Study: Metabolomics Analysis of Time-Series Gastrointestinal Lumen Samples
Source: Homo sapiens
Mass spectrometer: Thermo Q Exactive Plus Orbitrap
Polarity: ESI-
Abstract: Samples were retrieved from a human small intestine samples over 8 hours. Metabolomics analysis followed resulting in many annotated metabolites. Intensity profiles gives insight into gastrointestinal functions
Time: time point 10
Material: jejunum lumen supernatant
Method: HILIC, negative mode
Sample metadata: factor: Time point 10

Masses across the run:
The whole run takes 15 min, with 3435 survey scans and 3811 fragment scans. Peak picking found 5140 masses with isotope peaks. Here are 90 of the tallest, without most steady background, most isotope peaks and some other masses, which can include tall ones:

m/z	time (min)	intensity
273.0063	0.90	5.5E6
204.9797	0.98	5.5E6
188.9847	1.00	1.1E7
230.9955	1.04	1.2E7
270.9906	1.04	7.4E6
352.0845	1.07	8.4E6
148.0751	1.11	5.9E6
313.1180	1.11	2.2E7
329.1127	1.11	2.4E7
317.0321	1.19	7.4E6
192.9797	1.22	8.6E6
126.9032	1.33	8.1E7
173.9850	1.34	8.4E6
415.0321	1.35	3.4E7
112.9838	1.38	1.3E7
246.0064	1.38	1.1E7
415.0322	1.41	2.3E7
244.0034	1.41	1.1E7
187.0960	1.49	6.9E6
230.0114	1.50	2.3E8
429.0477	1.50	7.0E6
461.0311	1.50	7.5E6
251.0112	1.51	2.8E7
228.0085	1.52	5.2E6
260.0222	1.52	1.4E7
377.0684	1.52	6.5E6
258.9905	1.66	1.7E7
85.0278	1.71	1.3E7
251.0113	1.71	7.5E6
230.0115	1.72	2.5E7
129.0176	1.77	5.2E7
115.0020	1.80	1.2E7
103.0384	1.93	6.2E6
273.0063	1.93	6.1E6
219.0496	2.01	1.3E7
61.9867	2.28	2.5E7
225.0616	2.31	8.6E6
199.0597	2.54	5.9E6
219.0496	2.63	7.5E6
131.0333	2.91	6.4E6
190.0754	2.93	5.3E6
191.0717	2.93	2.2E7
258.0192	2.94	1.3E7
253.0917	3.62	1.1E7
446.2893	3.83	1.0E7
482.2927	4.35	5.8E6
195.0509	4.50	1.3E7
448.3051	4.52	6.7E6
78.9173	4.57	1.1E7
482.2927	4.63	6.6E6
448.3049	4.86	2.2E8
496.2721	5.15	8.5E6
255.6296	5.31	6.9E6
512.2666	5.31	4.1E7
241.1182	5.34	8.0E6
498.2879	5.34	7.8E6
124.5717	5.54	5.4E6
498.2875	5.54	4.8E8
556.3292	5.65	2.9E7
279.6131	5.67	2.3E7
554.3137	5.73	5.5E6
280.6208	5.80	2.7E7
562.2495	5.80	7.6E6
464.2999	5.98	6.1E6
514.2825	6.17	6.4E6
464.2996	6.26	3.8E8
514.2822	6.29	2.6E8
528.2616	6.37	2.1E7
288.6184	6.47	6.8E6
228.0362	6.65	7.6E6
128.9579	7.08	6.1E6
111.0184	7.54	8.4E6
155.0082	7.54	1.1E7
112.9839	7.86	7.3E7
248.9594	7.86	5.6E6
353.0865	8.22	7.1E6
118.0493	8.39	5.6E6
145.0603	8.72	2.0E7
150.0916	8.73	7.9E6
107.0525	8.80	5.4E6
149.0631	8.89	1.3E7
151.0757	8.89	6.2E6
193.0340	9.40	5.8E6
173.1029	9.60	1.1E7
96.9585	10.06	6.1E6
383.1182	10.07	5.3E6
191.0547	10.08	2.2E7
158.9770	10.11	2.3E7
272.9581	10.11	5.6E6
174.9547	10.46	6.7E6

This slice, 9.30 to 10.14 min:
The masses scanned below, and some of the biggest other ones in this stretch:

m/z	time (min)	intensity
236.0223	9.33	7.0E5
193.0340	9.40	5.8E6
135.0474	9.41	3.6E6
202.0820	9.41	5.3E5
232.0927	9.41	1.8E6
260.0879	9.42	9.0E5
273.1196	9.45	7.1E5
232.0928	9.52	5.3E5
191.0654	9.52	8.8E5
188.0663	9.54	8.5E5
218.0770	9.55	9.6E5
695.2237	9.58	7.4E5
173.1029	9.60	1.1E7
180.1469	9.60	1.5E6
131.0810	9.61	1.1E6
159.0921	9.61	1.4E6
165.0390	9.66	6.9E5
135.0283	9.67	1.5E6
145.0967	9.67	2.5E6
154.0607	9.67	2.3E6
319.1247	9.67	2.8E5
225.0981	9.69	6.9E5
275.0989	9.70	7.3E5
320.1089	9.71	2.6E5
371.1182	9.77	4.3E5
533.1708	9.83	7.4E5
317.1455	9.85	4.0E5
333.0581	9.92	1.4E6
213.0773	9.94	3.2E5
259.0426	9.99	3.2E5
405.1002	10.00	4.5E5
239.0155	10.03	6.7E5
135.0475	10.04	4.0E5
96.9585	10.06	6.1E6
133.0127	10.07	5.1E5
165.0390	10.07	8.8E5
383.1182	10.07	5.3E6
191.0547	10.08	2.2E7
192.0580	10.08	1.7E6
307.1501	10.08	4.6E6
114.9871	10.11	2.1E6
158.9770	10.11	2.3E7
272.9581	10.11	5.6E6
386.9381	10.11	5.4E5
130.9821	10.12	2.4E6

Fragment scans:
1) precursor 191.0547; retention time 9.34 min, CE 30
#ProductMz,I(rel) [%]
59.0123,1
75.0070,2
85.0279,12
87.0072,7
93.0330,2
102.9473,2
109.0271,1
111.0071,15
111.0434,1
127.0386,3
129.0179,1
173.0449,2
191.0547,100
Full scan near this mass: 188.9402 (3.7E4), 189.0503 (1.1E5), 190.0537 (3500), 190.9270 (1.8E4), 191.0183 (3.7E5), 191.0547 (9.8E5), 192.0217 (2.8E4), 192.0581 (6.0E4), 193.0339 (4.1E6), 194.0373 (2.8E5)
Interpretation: Composition C7H11O6-; not identified further. A better scan would help confirm this. Confidence 0.95.
Assigned peaks:
191.0547 = C7H11O6- precursor
129.0179 = C5H5O4- (loss of C2H6O2)
127.0386 = C6H7O3- (loss of CH2O2 + H2O)
111.0434 = C6H7O2- (loss of CH4O4)
111.0071 = C5H3O3-
93.0330 = C6H5O-
87.0072 = C3H3O3-
85.0279 = C4H5O2-
59.0123 = C2H3O2-

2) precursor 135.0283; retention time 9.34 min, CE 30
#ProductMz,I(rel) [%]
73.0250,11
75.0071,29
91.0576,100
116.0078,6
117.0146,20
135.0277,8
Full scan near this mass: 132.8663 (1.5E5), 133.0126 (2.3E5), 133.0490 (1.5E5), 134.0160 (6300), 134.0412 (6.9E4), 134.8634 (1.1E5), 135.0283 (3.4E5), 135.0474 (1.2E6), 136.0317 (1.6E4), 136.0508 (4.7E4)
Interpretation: Low-mass fragments fit 75.0071 C2H3O3-. Formula: undetermined. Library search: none. The spectrum may be mixed.

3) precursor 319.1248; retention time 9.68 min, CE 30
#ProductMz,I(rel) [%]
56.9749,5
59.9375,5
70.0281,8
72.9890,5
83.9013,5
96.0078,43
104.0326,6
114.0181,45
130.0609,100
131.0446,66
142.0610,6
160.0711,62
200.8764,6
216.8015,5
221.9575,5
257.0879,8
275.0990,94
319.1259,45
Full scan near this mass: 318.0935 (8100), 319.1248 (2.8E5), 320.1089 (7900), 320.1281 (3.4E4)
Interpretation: C11H19N4O7-; most likely C11H20N4O7 as [M-H]-. No structure assigned. Confidence 0.99. Class: Polypeptides.
Chance of each structure for C11H20N4O7 [M-H]-:
44% Ser-Thr-Asn, CC(O)C(NC(=O)C(N)CO)C(=O)NC(CC(N)=O)C(=O)O
4% Thr-Ser-Asn, CC(O)C(N)C(=O)NC(CO)C(=O)NC(CC(N)=O)C(=O)O
52% something else
Assigned peaks:
319.1259 = C11H19N4O7- precursor
160.0711 = C5H10N3O3-
142.0610 = C5H8N3O2-
131.0446 = C4H7N2O3-
130.0609 = C4H8N3O2-
114.0181 = C4H4NO3-
96.0078 = C4H2NO2-

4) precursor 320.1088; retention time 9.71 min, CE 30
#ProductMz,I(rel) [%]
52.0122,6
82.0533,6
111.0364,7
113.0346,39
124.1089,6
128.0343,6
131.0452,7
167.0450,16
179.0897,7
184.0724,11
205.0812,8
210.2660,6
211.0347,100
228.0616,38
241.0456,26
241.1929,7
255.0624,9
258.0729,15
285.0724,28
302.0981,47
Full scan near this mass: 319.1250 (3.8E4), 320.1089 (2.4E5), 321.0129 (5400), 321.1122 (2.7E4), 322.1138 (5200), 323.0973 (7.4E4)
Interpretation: Composition C11H18N3O8-; not identified further. Confidence 0.99. Class: Polypeptides.
Assigned peaks:
302.0981 = C11H16N3O7- (loss of H2O)
241.0456 = C9H9N2O6-
211.0347 = C8H7N2O5-
205.0812 = C7H13N2O5-
184.0724 = C9H12O4-•
167.0450 = C7H7N2O3-
131.0452 = C4H7N2O3-
128.0343 = C5H6NO3-
113.0346 = C4H5N2O2-

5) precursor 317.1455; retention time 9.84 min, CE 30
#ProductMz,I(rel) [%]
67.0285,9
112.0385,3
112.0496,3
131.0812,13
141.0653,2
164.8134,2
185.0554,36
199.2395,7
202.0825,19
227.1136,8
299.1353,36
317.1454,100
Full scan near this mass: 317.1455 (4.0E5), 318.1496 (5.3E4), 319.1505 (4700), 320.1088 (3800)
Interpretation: C12H21N4O6-; most likely C12H22N4O6 as [M-H]-. No structure assigned. Confidence 0.96. Class: Carboxylic acids and derivatives.
Chance of each structure for C12H22N4O6 [M-H]-:
50% Imidazolone A, NC(CCCN=C1NC(=O)C(CC(O)C(O)CO)N1)C(=O)O
6% CC1(O)NC(=NCCCC(N)C(=O)O)NC(C)(C(=O)O)C1O
6% NC1=NC(CC(O)C(O)CO)C(=O)N1CCCC(N)C(=O)O
5% N=C1NC(=O)C(CC(O)C(O)CO)N1CCCC(N)C(=O)O
33% something else
Assigned peaks:
317.1454 = C12H21N4O6- precursor
227.1136 = C9H15N4O3- (loss of C3H6O3)
185.0554 = C7H9N2O4-
141.0653 = C6H9N2O2-
131.0812 = C5H11N2O2-
112.0496 = C4H6N3O-
112.0385 = C5H6NO2-
67.0285 = C3H3N2-

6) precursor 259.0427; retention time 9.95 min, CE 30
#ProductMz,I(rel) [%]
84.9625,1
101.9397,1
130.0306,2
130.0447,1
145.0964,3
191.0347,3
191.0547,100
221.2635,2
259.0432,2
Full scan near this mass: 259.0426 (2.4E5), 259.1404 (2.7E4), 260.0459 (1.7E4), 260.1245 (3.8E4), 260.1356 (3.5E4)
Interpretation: This mass peaks at the same time as that of scan 1, and together they fit one molecule, C7H12O6, as [M-H]- there and [M-H+HCOONa]- here. [M-H+HCOONa]- of C7H12O6, probably Quinic acid, O=C(O)C1(O)CC(O)C(O)C(O)C1. Confidence 0.73. Class: Organooxygen compounds. Another ion of the same compound would help confirm this.
Assigned peaks:
259.0432 = C8H12NaO8- precursor
191.0547 = C7H11O6- quinate

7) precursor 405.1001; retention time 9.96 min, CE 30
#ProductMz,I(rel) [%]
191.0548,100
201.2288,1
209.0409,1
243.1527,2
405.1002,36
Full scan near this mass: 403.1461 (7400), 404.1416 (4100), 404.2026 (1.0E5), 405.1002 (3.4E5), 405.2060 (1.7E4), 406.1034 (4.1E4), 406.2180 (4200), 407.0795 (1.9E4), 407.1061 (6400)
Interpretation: Comes out with scan 6, and the two masses fit one molecule, C7H12O6, as [M-H+HCOONa]- there and [2M+Na-2H]- here. The ion is then C14H22NaO12-.
Assigned peaks:
405.1002 = C14H22NaO12- precursor
191.0548 = C7H11O6-

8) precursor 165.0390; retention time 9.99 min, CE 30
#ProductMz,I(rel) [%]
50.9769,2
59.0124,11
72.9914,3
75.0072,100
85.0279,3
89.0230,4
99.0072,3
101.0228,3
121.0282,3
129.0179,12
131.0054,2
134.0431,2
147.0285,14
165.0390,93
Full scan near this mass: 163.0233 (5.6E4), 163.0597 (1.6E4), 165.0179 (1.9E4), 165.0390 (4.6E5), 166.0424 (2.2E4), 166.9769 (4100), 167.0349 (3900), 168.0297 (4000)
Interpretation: [M-H]- of C5H10O6, probably Xylonic acid, O=C(O)C(O)C(O)C(O)CO. Confidence 0.79. Class: Organooxygen compounds.
Chance of each structure for C5H10O6 [M-H]-:
79% Xylonic acid, O=C(O)C(O)C(O)C(O)CO
21% something else
Assigned peaks:
165.0390 = C5H9O6- precursor
147.0285 = C5H7O5- (loss of H2O)
129.0179 = C5H5O4- (loss of 2 H2O)
89.0230 = C3H5O3- (loss of C2H4O3)
75.0072 = C2H3O3- (loss of C3H6O3)
59.0124 = C2H3O2- acetate or sugar cross-ring ion

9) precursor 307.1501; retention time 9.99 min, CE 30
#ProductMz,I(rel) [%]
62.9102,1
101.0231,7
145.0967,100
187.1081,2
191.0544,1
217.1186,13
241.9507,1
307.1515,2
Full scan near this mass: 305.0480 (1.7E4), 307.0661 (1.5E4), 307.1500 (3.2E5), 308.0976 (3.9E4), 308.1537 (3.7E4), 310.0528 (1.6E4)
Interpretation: [M-H]- of C12H24N2O7, probably fructosyl-lysine, NC(CCCCNCC(=O)C(O)C(O)C(O)CO)C(=O)O. Confidence 0.85. Class: Carboxylic acids and derivatives.
Chance of each structure for C12H24N2O7 [M-H]-:
85% fructosyl-lysine, NC(CCCCNCC(=O)C(O)C(O)C(O)CO)C(=O)O
15% something else
Assigned peaks:
307.1515 = C12H23N2O7- precursor
145.0967 = C6H13N2O2-
101.0231 = C4H5O3-

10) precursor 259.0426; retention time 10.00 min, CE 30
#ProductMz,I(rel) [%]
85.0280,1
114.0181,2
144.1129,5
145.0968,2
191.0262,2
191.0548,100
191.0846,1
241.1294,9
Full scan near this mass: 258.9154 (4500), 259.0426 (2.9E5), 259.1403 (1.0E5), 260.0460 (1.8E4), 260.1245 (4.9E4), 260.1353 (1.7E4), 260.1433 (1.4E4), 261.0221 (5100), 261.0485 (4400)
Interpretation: This mass peaks at the same time as that of scan 1, and together they fit one molecule, C7H12O6, as [M-H]- there and [M-H+HCOONa]- here. [M-H+HCOONa]- of C7H12O6, probably Quinic acid, O=C(O)C1(O)CC(O)C(O)C(O)C1. Confidence 0.72. Class: Organooxygen compounds. Another ion of the same compound would help confirm this.
Assigned peaks:
191.0548 = C7H11O6- quinate

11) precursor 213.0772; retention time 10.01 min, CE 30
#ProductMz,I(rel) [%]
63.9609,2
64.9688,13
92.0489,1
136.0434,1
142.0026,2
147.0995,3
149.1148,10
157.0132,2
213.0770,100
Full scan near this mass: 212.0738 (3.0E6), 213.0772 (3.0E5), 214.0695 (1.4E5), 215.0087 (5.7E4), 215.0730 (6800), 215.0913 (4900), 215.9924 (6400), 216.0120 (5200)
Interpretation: Mass differences fit C4H8 to 157.0132. Low-mass fragments fit 92.0489 C6H6N-. Formula: undetermined. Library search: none.

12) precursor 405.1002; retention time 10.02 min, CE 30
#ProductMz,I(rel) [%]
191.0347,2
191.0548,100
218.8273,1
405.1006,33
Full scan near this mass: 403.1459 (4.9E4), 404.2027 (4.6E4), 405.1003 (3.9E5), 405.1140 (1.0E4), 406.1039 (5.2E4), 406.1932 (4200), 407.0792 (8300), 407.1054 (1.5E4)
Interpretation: Elutes with scan 6, and together they fit one molecule, C7H12O6, as [M-H+HCOONa]- there and [2M+Na-2H]- here. The ion is then C14H22NaO12-.
Assigned peaks:
405.1006 = C14H22NaO12- precursor
191.0548 = C7H11O6-

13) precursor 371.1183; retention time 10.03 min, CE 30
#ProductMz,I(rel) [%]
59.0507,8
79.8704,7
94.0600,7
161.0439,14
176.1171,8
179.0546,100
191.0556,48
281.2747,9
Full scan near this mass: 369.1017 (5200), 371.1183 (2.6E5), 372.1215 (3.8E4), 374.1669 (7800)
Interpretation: Tentative composition C13H23O12-. A better scan would help confirm this. Confidence 0.77.
Assigned peaks:
179.0546 = C6H11O6-
161.0439 = C6H9O5-

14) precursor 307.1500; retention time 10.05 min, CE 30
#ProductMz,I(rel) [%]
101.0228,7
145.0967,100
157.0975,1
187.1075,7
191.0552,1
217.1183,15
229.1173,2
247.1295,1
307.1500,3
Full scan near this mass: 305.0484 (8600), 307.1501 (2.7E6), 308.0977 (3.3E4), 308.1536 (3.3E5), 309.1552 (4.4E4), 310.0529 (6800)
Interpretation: Composition C12H23N2O7-; not identified further. Confidence 1.00. Class: Carboxylic acids and derivatives.
Assigned peaks:
307.1500 = C12H23N2O7- precursor
217.1183 = C9H17N2O4- (loss of C3H6O3)
187.1075 = C8H15N2O3-
145.0967 = C6H13N2O2-
101.0228 = C4H5O3-

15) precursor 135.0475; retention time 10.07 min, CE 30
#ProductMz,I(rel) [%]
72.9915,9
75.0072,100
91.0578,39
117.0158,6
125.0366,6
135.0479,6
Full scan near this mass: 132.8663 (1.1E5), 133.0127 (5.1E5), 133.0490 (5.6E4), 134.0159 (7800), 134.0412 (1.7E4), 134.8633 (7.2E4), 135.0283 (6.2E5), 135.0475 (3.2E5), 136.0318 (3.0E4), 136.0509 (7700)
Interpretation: Mass differences fit CO2 to 91.0578. Formula: undetermined. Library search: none. The spectrum may be mixed.

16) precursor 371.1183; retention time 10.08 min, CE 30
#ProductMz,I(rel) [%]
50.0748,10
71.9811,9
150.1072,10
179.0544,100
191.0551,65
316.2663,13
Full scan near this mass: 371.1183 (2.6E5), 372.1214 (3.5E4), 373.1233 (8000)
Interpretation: Tentative composition C13H23O12-. A better scan would help confirm this. Confidence 0.83.
Assigned peaks:
191.0551 = C7H11O6-
179.0544 = C6H11O6-

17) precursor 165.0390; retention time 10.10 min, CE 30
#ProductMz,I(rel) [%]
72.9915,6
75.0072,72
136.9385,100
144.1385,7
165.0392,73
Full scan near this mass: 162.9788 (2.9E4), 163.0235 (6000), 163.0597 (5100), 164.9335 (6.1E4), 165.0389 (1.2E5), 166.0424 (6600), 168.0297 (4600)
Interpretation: Tentative composition C5H9O6-.

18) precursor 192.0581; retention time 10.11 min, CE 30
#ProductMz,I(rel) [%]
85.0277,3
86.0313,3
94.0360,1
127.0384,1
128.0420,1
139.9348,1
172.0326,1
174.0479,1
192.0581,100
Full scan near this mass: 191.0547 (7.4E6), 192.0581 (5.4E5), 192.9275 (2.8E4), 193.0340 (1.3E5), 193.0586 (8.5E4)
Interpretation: Composition C7H11O6-; not identified further. What was isolated is the M+1 isotope of that ion.

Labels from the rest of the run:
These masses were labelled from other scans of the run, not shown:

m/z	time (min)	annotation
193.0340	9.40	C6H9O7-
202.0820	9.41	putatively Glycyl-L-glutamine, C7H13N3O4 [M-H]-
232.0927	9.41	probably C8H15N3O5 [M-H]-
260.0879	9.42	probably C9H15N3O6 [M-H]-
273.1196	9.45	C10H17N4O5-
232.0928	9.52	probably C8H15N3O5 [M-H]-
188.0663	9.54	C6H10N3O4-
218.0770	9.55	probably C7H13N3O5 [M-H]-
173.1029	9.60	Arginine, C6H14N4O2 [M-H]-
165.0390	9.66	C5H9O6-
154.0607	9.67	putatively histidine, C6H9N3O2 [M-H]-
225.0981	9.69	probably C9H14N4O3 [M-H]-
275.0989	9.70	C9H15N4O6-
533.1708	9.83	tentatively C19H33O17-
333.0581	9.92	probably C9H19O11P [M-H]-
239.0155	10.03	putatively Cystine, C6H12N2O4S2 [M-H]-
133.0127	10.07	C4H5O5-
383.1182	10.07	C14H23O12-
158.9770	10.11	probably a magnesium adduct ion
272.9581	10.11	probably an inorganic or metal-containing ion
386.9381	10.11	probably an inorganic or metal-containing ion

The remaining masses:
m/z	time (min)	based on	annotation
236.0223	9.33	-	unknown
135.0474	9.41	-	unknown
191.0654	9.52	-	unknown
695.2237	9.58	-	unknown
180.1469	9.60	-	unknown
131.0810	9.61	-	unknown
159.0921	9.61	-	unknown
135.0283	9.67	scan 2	unknown
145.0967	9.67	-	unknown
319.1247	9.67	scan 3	probably C11H20N4O7 [M-H]-
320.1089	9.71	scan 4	C11H18N3O8-
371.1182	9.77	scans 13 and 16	tentatively C13H23O12-
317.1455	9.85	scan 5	probably C12H22N4O6 [M-H]-
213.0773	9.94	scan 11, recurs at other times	unknown (perhaps background, or a peak's tail)
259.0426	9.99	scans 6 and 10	likely Quinic acid, C7H12O6 [M-H+HCOONa]-
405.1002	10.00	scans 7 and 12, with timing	probably [2M+Na-2H]- of the molecule that gives 259.0426 (likely Quinic acid)
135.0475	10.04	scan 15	unknown
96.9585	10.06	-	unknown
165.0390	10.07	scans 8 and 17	likely Xylonic acid, C5H10O6 [M-H]-
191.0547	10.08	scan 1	probably C7H11O6-
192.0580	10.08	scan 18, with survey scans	probably an isotope peak of 191.0547
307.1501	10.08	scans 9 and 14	likely fructosyl-lysine, C12H24N2O7 [M-H]-
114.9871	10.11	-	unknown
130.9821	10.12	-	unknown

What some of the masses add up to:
- At 9.99 min, 2 masses probably come from one molecule, likely Quinic acid (C7H12O6): 259.0426 [M-H+HCOONa]- and 405.1002 [2M+Na-2H]-.